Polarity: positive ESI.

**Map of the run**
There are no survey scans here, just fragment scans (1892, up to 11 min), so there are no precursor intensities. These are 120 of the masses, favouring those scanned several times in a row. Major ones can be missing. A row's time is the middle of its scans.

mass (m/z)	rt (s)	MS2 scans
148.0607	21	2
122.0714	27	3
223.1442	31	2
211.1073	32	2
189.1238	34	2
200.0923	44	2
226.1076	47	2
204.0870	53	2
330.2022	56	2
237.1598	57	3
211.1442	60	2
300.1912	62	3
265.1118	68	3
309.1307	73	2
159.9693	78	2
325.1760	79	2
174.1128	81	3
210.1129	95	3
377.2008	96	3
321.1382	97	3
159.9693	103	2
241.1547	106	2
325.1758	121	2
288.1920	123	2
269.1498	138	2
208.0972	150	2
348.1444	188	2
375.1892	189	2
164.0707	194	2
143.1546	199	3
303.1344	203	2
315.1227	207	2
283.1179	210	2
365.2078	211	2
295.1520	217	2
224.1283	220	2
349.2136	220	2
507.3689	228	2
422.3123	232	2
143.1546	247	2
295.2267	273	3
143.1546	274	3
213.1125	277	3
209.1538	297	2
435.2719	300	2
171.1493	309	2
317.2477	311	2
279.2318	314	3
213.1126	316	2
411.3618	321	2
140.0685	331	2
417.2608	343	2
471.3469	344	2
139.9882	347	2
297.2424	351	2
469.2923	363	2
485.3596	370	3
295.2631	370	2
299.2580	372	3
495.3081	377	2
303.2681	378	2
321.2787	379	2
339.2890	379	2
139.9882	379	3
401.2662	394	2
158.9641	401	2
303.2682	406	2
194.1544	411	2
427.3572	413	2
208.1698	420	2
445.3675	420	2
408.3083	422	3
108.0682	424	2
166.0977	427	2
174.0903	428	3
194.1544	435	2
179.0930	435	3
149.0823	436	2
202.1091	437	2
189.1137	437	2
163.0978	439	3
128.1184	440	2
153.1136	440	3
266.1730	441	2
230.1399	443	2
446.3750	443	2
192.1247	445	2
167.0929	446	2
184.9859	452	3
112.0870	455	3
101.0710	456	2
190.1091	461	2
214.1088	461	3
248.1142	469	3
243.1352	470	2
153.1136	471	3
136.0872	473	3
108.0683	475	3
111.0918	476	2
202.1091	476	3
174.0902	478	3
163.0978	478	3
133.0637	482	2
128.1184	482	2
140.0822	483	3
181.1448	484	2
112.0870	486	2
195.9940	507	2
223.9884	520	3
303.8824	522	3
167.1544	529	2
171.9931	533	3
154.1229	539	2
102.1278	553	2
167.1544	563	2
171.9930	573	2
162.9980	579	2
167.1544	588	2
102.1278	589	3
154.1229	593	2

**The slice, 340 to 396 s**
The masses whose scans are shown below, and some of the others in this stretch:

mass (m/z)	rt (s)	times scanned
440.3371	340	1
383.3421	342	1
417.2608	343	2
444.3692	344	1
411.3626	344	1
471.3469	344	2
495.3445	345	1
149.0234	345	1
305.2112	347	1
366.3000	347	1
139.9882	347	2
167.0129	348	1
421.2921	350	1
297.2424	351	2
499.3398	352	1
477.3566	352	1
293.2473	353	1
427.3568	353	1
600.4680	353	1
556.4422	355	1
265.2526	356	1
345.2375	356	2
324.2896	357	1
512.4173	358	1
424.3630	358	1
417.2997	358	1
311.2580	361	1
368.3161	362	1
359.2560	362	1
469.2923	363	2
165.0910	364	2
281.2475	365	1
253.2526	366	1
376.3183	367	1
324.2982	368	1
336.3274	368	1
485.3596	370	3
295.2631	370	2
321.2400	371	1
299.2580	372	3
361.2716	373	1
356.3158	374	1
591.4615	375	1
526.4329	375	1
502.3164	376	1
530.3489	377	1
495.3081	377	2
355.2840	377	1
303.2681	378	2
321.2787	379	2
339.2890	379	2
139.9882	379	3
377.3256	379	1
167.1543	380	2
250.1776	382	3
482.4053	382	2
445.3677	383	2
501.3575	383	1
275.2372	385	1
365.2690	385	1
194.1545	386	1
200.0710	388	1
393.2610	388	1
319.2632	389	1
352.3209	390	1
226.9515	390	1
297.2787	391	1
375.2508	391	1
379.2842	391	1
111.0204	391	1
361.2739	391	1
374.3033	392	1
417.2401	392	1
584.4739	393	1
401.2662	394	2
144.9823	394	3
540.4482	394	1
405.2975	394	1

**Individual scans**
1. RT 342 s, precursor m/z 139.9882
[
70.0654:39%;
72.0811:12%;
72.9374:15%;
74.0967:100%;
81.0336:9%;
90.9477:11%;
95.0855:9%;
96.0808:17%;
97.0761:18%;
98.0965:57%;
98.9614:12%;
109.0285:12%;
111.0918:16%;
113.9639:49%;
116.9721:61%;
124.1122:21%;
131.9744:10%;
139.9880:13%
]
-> Likely inorganic or metal-containing ion. This scan alone may not settle the call.

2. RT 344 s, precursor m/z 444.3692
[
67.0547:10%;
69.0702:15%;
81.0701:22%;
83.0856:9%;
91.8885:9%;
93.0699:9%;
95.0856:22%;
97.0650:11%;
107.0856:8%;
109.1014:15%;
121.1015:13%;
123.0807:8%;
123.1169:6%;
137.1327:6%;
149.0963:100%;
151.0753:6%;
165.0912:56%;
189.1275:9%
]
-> Ranked ion formulas (unconfirmed): C25H50NO5+, score 0.76. Under C25H50NO5+: fragment formulas: 189.1275 C13H17O+, 165.0912 C10H13O2+, 151.0753 C9H11O2+, 149.0963 C10H13O+, 137.1327 C10H17+, 123.1169 C9H15+, 123.0807 C8H11O+, 121.1015 C9H13+, 109.1014 C8H13+, 107.0856 C8H11+, 97.0650 C6H9O+, 95.0856 C7H11+, 93.0699 C7H9+, 83.0856 C6H11+, 81.0701 C6H9+, 69.0702 C5H9+, 67.0547 C5H7+.

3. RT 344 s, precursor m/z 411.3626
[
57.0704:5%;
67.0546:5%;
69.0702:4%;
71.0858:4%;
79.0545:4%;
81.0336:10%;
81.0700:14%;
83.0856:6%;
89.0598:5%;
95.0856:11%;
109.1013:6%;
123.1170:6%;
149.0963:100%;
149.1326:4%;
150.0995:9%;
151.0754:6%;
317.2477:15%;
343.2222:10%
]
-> Ion C29H47O+, likely [M+H]+ of C29H46O; structure open. Class: Prenol lipids.
Structure candidates for C29H46O [M+H]+, most likely first: CC(C)=CCCC(C)CCCC(C)=CCCC1(C)CCc2cc(C)c(C)c(C)c2O1 13%; CC(C)=CCCC(C)=CCCC(C)CCCC1(C)CCc2c(C)cc(C)c(C)c2O1 (in silico) 7%; other 80%
Fragment ions: 149.1326 = C11H17+; 149.0963 = C10H13O+; 123.1170 = C9H15+; 109.1013 = C8H13+; 95.0856 = C7H11+; 83.0856 = C6H11+; 81.0700 = C6H9+; 81.0336 = C5H5O+; 79.0545 = C6H7+; 71.0858 = C5H11+; 69.0702 = C5H9+; 67.0546 = C5H7+; 57.0704 = C4H9+

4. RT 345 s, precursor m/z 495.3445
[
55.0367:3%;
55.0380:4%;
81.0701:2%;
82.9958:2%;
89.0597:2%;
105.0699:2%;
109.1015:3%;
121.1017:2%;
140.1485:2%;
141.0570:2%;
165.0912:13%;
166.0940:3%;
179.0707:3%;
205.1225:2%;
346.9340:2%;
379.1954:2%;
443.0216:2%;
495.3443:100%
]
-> Ion formula probably C30H48NaO4+. Another ion of the same compound would help confirm this.
Fragment ions: 495.3443 = C30H48NaO4+ precursor; 205.1225 = C13H17O2+; 179.0707 = C10H11O3+; 165.0912 = C10H13O2+; 121.1017 = C9H13+; 109.1015 = C8H13+; 105.0699 = C8H9+; 81.0701 = C6H9+

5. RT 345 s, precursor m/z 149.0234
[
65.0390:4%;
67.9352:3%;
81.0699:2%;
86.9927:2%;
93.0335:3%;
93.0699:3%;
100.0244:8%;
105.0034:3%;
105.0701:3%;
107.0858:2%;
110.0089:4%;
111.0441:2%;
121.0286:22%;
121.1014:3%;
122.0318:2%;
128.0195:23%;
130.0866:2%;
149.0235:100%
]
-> Ion formula C8H5O3+; adduct and structure open. This scan alone may not settle the call.

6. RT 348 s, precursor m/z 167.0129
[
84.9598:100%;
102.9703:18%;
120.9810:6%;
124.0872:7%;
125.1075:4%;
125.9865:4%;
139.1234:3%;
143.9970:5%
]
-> Likely inorganic or metal-containing ion.

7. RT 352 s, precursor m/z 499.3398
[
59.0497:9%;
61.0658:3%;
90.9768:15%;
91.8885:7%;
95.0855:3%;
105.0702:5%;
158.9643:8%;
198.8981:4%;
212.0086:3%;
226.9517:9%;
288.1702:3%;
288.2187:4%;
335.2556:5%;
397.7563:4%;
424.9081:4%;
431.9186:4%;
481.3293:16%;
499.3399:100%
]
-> Ion formula C29H48NaO5+; adduct and structure open. This scan alone may not settle the call.

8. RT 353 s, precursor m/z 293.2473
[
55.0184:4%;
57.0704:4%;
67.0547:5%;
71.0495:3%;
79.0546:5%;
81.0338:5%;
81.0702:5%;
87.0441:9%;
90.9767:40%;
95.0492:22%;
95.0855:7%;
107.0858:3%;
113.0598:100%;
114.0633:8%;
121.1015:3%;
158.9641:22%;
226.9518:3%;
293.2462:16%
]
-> Ion formula probably C19H33O2+.
Fragment ions: 293.2462 = C19H33O2+ precursor; 113.0598 = C6H9O2+; 95.0855 = C7H11+; 95.0492 = C6H7O+; 87.0441 = C4H7O2+; 81.0702 = C6H9+; 81.0338 = C5H5O+; 79.0546 = C6H7+; 67.0547 = C5H7+; 55.0184 = C3H3O+

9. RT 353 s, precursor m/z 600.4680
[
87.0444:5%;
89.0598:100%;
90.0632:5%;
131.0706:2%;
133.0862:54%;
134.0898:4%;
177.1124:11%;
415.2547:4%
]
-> Likely Polidocanol, CCCCCCCCCCCCOCCOCCOCCOCCOCCOCCOCCOCCOCCO or a close isomer (C30H62O10, [M+NH4]+). Class: Organooxygen compounds.
Fragment ions: 177.1124 = C8H17O4+; 133.0862 = C6H13O3+; 89.0598 = C4H9O2+; 87.0444 = C4H7O2+

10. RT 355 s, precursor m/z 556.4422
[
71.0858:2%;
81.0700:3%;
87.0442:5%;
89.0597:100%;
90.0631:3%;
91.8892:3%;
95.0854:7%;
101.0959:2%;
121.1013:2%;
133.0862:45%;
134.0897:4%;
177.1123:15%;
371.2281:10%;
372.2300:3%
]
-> Likely Octaethylene glycol monododecyl ether, CCCCCCCCCCCCOCCOCCOCCOCCOCCOCCOCCOCCO or a close isomer (C28H58O9, [M+NH4]+). Class: Organooxygen compounds.
Fragment ions: 371.2281 = C16H35O9+; 177.1123 = C8H17O4+; 133.0862 = C6H13O3+; 95.0854 = C7H11+; 89.0597 = C4H9O2+; 87.0442 = C4H7O2+

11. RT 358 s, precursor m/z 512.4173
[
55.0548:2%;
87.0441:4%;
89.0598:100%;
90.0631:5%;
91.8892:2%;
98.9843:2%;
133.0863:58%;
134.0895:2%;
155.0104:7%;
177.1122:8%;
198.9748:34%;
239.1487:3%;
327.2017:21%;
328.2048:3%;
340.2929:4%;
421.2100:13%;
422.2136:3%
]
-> Ion C26H58NO8+, likely [M+NH4]+ of C26H54O8; structure open. Class: Organooxygen compounds. This scan alone may not settle the call.
Structure candidates for C26H54O8 [M+NH4]+, most likely first: Dodecylheptaglycol, CCCCCCCCCCCCOCCOCCOCCOCCOCCOCCOCCO 27%; CCCCCCCCCCC(C)OCCOCCOCCOCCOCCOCCOCCO (in silico) 4%; other 69%
Fragment ions: 327.2017 = C14H31O8+; 177.1122 = C8H17O4+; 133.0863 = C6H13O3+; 89.0598 = C4H9O2+

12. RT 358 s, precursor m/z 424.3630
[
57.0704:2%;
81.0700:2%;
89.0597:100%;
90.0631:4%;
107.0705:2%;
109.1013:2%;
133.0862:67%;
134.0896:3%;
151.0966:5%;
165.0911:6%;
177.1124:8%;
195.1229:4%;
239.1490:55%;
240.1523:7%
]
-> Likely Laureth-5, CCCCCCCCCCCCOCCOCCOCCOCCOCCO or a close isomer (C22H46O6, [M+NH4]+). Class: Organooxygen compounds.
Structure candidates for C22H46O6 [M+NH4]+, most likely first: Laureth-5, CCCCCCCCCCCCOCCOCCOCCOCCOCCO 49%; CCCCCCCCCCC(C)OCCOCCOCCOCCOCCO 17%; CCCCCCCCCC(CC)OCCOCCOCCOCCOCCO 9%; CCCCCCCC(CCCC)OCCOCCOCCOCCOCCO 4%; other 21%
Fragment ions: 239.1490 = C10H23O6+; 165.0911 = C10H13O2+; 151.0966 = C6H15O4+

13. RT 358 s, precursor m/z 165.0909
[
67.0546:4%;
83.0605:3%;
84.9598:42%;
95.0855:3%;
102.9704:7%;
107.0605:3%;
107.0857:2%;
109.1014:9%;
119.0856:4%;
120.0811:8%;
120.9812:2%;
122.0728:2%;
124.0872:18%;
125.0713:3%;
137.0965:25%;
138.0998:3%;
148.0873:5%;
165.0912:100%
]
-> Losses from the precursor: CO to 137.0965. Low-mass fragments fit 148.0873 C8H10N3+, 137.0965 C9H13O+, 125.0713 C6H9N2O+, 124.0872 C6H10N3+, 120.0811 C8H10N+, 119.0856 C9H11+, 109.1014 C8H13+, 107.0605 C6H7N2+, 95.0855 C7H11+, 67.0546 C5H7+. Often a marker: 120.0811 (phenylalanine immonium); isomers are possible.

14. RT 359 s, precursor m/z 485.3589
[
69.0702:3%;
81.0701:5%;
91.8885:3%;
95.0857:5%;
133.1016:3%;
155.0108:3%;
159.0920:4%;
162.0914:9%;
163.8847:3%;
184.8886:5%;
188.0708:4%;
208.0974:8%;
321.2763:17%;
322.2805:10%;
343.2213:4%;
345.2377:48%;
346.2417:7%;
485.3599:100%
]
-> Ion formula probably C29H50NaO4+. Another ion of the same compound would help confirm this.

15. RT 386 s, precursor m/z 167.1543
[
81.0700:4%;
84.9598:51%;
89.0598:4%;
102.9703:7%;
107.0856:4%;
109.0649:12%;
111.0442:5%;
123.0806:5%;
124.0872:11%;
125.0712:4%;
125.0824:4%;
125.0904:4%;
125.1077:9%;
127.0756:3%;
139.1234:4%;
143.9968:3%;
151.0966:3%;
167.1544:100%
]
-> Ion formula probably C10H19N2+. This spectrum alone may not be enough to confirm it.

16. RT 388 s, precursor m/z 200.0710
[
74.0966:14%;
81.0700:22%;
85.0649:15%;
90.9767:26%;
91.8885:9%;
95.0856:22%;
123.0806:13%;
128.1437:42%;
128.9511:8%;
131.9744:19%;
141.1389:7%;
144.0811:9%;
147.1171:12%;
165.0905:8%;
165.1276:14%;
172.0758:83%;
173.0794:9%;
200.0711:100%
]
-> Losses from the precursor: CO to 172.0758. Low-mass fragments fit 144.0811 C10H10N+, 123.0806 C8H11O+.

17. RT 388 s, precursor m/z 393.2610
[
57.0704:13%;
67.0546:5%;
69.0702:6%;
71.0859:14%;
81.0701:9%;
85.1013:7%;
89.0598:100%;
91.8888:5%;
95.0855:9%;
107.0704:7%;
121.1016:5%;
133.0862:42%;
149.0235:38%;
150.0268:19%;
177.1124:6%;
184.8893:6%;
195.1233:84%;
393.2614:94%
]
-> Ion C21H38NaO5+, likely [M+Na]+ of C21H38O5; structure open.
Fragment ions: 393.2614 = C21H38NaO5+ precursor; 195.1233 = C8H19O5+; 121.1016 = C9H13+; 107.0704 = C4H11O3+; 95.0855 = C7H11+; 85.1013 = C6H13+; 81.0701 = C6H9+; 71.0859 = C5H11+; 69.0702 = C5H9+; 67.0546 = C5H7+; 57.0704 = C4H9+

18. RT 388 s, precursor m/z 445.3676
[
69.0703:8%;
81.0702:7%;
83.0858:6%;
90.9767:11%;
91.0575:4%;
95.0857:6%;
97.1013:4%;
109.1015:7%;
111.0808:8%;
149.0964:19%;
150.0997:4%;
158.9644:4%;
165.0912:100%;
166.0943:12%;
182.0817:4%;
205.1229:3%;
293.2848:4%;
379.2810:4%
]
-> Ion C29H49O3+, likely [M+H]+ of C29H48O3; structure open. Class: Prenol lipids.
Structure candidates for C29H48O3 [M+H]+, most likely first: Cc1c(C)c2c(c(C)c1O)CC(=O)C(C)(CCCC(C)CCCC(C)CCCC(C)C)O2 6%; Cc1c(C)c2c(c(C)c1O)CCC(C)(CCCC(C)CCCC(C)CCCC(C)C=O)O2 (in silico) 3%; Cc1c(C)c2c(c(C)c1O)CCC(C)(C(=O)CCC(C)CCCC(C)CCCC(C)C)O2 (in silico) 3%; other 88%
Fragment ions: 293.2848 = C20H37O+; 165.0912 = C10H13O2+; 149.0964 = C10H13O+; 111.0808 = C7H11O+; 109.1015 = C8H13+; 95.0857 = C7H11+; 83.0858 = C6H11+; 81.0702 = C6H9+; 69.0703 = C5H9+

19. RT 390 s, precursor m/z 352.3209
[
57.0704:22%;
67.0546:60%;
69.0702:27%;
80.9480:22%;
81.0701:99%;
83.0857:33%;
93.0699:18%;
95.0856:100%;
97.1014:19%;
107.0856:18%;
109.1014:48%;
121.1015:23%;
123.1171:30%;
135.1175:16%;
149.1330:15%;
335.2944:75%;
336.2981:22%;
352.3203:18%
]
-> Ion C22H42NO2+, likely [M+NH4]+ of C22H38O2; structure open. Class: Fatty Acyls.
Fragment ions: 352.3203 = C22H42NO2+ precursor; 335.2944 = C22H39O2+ (NH3 lost); 149.1330 = C11H17+; 135.1175 = C10H15+; 123.1171 = C9H15+; 121.1015 = C9H13+; 109.1014 = C8H13+; 107.0856 = C8H11+; 97.1014 = C7H13+; 95.0856 = C7H11+; 93.0699 = C7H9+; 83.0857 = C6H11+; 81.0701 = C6H9+; 69.0702 = C5H9+; 67.0546 = C5H7+; 57.0704 = C4H9+

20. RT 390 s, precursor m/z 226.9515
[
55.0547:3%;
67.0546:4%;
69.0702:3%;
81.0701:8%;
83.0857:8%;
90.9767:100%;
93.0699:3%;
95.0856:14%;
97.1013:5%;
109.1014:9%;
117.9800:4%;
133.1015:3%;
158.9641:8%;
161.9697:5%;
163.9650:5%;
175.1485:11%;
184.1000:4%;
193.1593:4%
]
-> Likely salt cluster ion.

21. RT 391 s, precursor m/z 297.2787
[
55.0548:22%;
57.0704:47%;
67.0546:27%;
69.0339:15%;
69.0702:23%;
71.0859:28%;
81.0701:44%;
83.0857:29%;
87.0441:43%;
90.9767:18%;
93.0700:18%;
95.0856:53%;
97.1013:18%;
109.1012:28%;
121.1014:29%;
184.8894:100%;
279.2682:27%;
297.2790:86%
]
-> Ion C19H37O2+, likely [M+H]+ of C19H36O2; structure open.
Fragment ions: 297.2790 = C19H37O2+ precursor; 279.2682 = C19H35O+ (H2O lost); 121.1014 = C9H13+; 109.1012 = C8H13+; 97.1013 = C7H13+; 95.0856 = C7H11+; 93.0700 = C7H9+; 87.0441 = C4H7O2+; 83.0857 = C6H11+; 81.0701 = C6H9+; 71.0859 = C5H11+; 69.0702 = C5H9+; 69.0339 = C4H5O+; 67.0546 = C5H7+; 57.0704 = C4H9+; 55.0548 = C4H7+

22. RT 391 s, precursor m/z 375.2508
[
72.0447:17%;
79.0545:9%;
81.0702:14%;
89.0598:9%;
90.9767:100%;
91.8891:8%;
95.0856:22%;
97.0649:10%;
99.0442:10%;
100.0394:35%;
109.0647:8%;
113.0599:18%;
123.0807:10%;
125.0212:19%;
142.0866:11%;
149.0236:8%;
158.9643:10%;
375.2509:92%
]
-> Ion formula probably C21H36NaO4+. This scan alone may not settle the call.

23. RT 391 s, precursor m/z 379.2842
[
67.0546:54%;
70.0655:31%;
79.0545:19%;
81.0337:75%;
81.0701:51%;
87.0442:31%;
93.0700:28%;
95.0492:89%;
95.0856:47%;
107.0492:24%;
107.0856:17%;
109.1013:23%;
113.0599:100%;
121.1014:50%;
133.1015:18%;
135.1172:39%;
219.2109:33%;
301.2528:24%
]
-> Low-mass fragments fit 135.1172 C10H15+, 133.1015 C10H13+, 121.1014 C9H13+, 113.0599 C6H9O2+, 109.1013 C8H13+, 107.0856 C8H11+, 107.0492 C7H7O+, 95.0856 C7H11+, 95.0492 C6H7O+, 93.0700 C7H9+, 87.0442 C4H7O2+, 81.0701 C6H9+, 81.0337 C5H5O+, 79.0545 C6H7+, 70.0655 C4H8N+, 67.0546 C5H7+. Often a marker: 70.0655 (proline immonium); isomers are possible.

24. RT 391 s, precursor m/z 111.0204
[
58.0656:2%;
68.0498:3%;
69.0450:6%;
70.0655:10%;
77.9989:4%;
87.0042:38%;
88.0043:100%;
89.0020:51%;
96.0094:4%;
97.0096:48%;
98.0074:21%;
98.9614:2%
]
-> Unassigned.

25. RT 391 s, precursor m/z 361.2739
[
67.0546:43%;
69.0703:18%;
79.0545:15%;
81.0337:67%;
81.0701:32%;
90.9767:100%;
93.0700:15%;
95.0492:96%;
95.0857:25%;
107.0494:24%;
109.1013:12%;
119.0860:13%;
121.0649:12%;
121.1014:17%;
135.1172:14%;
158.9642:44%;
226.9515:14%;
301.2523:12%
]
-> Ion formula C23H37O3+; adduct and structure open.
Fragment ions: 301.2523 = C21H33O+ (C2H4O2 lost); 135.1172 = C10H15+; 121.1014 = C9H13+; 121.0649 = C8H9O+; 119.0860 = C9H11+; 109.1013 = C8H13+; 107.0494 = C7H7O+; 95.0857 = C7H11+; 95.0492 = C6H7O+; 93.0700 = C7H9+; 81.0701 = C6H9+; 81.0337 = C5H5O+; 79.0545 = C6H7+; 69.0703 = C5H9+; 67.0546 = C5H7+

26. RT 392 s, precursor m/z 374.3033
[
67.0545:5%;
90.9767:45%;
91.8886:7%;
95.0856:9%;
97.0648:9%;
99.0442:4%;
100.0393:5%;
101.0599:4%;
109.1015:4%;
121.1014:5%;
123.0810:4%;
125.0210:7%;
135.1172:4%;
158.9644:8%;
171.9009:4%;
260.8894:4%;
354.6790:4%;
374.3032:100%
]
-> Ion formula C22H41NNaO2+; adduct and structure open. Another ion of the same compound would help confirm this.

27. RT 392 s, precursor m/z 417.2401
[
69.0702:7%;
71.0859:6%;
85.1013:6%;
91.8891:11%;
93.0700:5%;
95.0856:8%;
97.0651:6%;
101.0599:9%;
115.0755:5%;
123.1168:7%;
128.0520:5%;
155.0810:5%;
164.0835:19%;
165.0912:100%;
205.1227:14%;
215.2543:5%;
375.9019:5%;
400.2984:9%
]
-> Ion formula probably C23H38KO4+. Another ion of the same compound would help confirm this.
Fragment ions: 205.1227 = C13H17O2+; 165.0912 = C10H13O2+; 164.0835 = C10H12O2+•; 123.1168 = C9H15+; 115.0755 = C6H11O2+; 101.0599 = C5H9O2+; 97.0651 = C6H9O+; 95.0856 = C7H11+; 93.0700 = C7H9+; 85.1013 = C6H13+; 71.0859 = C5H11+; 69.0702 = C5H9+

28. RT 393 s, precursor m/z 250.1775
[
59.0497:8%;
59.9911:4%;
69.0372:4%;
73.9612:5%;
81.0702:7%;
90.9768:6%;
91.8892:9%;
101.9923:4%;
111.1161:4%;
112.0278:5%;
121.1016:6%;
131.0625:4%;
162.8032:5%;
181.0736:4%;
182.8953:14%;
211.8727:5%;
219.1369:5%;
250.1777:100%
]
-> Ion formula C13H25NNaO2+; adduct and structure open. Another ion of the same compound would help confirm this.

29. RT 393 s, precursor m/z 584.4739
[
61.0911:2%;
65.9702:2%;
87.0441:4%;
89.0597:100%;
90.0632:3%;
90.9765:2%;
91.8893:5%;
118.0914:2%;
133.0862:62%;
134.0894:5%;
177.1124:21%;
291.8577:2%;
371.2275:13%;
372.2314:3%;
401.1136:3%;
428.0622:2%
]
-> [M+NH4]+ of C30H62O9; a weak lead is CCCCCCCCCCCCCCOCCOCCOCCOCCOCCOCCOCCOCCO or something close to it. Class: Organooxygen compounds.
Fragment ions: 371.2275 = C16H35O9+; 177.1124 = C8H17O4+; 133.0862 = C6H13O3+; 89.0597 = C4H9O2+; 87.0441 = C4H7O2+

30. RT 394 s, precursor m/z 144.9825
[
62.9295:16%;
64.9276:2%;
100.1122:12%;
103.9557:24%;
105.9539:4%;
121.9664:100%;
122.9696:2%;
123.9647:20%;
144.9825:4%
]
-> Likely inorganic or metal-containing ion.

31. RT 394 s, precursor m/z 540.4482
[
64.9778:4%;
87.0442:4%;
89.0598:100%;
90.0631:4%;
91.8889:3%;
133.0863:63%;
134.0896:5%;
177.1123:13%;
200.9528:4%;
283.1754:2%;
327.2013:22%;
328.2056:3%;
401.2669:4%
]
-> [M+NH4]+ of C28H58O8; a weak lead is CCCCCCCCCCCCCCOCCOCCOCCOCCOCCOCCOCCO or something close to it. Class: Organooxygen compounds.
Fragment ions: 327.2013 = C14H31O8+

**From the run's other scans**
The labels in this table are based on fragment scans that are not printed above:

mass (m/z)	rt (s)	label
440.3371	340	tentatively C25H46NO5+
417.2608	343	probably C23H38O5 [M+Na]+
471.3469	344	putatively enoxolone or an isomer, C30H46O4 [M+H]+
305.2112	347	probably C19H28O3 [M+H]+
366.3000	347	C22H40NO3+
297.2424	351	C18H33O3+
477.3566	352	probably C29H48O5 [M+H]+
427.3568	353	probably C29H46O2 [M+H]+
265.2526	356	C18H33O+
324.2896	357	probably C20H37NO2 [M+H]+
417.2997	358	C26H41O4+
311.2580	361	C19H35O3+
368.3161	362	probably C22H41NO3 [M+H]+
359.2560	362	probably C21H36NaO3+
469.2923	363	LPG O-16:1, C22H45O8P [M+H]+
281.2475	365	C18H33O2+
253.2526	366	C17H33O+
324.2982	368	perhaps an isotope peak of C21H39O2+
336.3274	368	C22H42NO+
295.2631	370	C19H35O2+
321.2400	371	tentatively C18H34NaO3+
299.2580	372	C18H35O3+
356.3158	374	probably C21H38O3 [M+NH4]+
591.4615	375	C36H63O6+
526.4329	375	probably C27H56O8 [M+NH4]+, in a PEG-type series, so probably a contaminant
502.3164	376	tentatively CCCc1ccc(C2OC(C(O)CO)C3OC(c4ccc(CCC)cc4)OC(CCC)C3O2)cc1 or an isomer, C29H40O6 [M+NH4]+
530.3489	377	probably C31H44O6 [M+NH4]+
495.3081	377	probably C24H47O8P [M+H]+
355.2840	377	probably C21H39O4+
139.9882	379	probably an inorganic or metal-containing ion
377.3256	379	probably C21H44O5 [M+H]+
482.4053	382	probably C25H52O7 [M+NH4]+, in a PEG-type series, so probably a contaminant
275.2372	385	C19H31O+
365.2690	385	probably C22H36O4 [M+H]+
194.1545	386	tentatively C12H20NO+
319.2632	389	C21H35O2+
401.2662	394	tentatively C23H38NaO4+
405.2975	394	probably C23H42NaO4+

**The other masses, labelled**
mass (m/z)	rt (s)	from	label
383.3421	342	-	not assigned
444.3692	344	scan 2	not assigned
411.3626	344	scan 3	probably C29H46O [M+H]+
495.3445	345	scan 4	tentatively C30H48NaO4+
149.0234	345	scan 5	probably C8H5O3+
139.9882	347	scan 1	probably an inorganic or metal-containing ion
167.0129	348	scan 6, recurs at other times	probably an inorganic or metal-containing ion (perhaps background, or a peak's tail)
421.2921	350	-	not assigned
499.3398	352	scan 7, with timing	probably [M+Na]+ of the molecule that gives 477.3566 (C29H48O5)
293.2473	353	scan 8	tentatively C19H33O2+
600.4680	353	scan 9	likely Polidocanol or an isomer, C30H62O10 [M+NH4]+, usually a lab contaminant
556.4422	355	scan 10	likely Octaethylene glycol monododecyl ether or an isomer, C28H58O9 [M+NH4]+, usually a lab contaminant
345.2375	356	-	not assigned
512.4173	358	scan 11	probably C26H54O8 [M+NH4]+
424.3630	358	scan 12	likely Laureth-5 or an isomer, C22H46O6 [M+NH4]+, usually a lab contaminant
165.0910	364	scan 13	not assigned
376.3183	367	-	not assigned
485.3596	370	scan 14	tentatively C29H50NaO4+
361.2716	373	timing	probably [M+Na]+ of the molecule that gives 356.3158 (C21H38O3)
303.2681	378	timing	probably [M+H-2H2O]+ of the molecule that gives 356.3158 (C21H38O3)
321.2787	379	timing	probably [M+H-H2O]+ of the molecule that gives 356.3158 (C21H38O3)
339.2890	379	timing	probably [M+H]+ of the molecule that gives 356.3158 (C21H38O3)
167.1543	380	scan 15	tentatively C10H19N2+
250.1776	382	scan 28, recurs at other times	probably C13H25NNaO2+ (perhaps background, or a peak's tail)
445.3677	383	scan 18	probably C29H48O3 [M+H]+
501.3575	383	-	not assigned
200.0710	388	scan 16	not assigned
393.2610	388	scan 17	probably C21H38O5 [M+Na]+
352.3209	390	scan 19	probably C22H38O2 [M+NH4]+
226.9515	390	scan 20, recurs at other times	probably a salt cluster ion (perhaps background, or a peak's tail)
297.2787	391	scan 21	probably C19H36O2 [M+H]+
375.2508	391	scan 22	tentatively C21H36NaO4+
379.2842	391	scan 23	not assigned
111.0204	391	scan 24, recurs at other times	not assigned (perhaps background, or a peak's tail)
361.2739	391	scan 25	C23H37O3+
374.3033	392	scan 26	probably C22H41NNaO2+
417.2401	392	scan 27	tentatively C23H38KO4+
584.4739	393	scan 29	tentatively CCCCCCCCCCCCCCOCCOCCOCCOCCOCCOCCOCCOCCO or an isomer, C30H62O9 [M+NH4]+, usually a lab contaminant
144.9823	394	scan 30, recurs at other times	probably an inorganic or metal-containing ion (perhaps background, or a peak's tail)
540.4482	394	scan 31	tentatively CCCCCCCCCCCCCCOCCOCCOCCOCCOCCOCCOCCO or an isomer, C28H58O8 [M+NH4]+, usually a lab contaminant

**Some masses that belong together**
- At 352 s, 2 masses probably come from one molecule, C29H48O5: 477.3566 [M+H]+ and 499.3398 [M+Na]+.
- At 374 s, 5 masses probably come from one molecule, C21H38O3: 356.3158 [M+NH4]+, 339.2890 [M+H]+, 361.2716 [M+Na]+, 321.2787 [M+H-H2O]+ and 303.2681 [M+H-2H2O]+.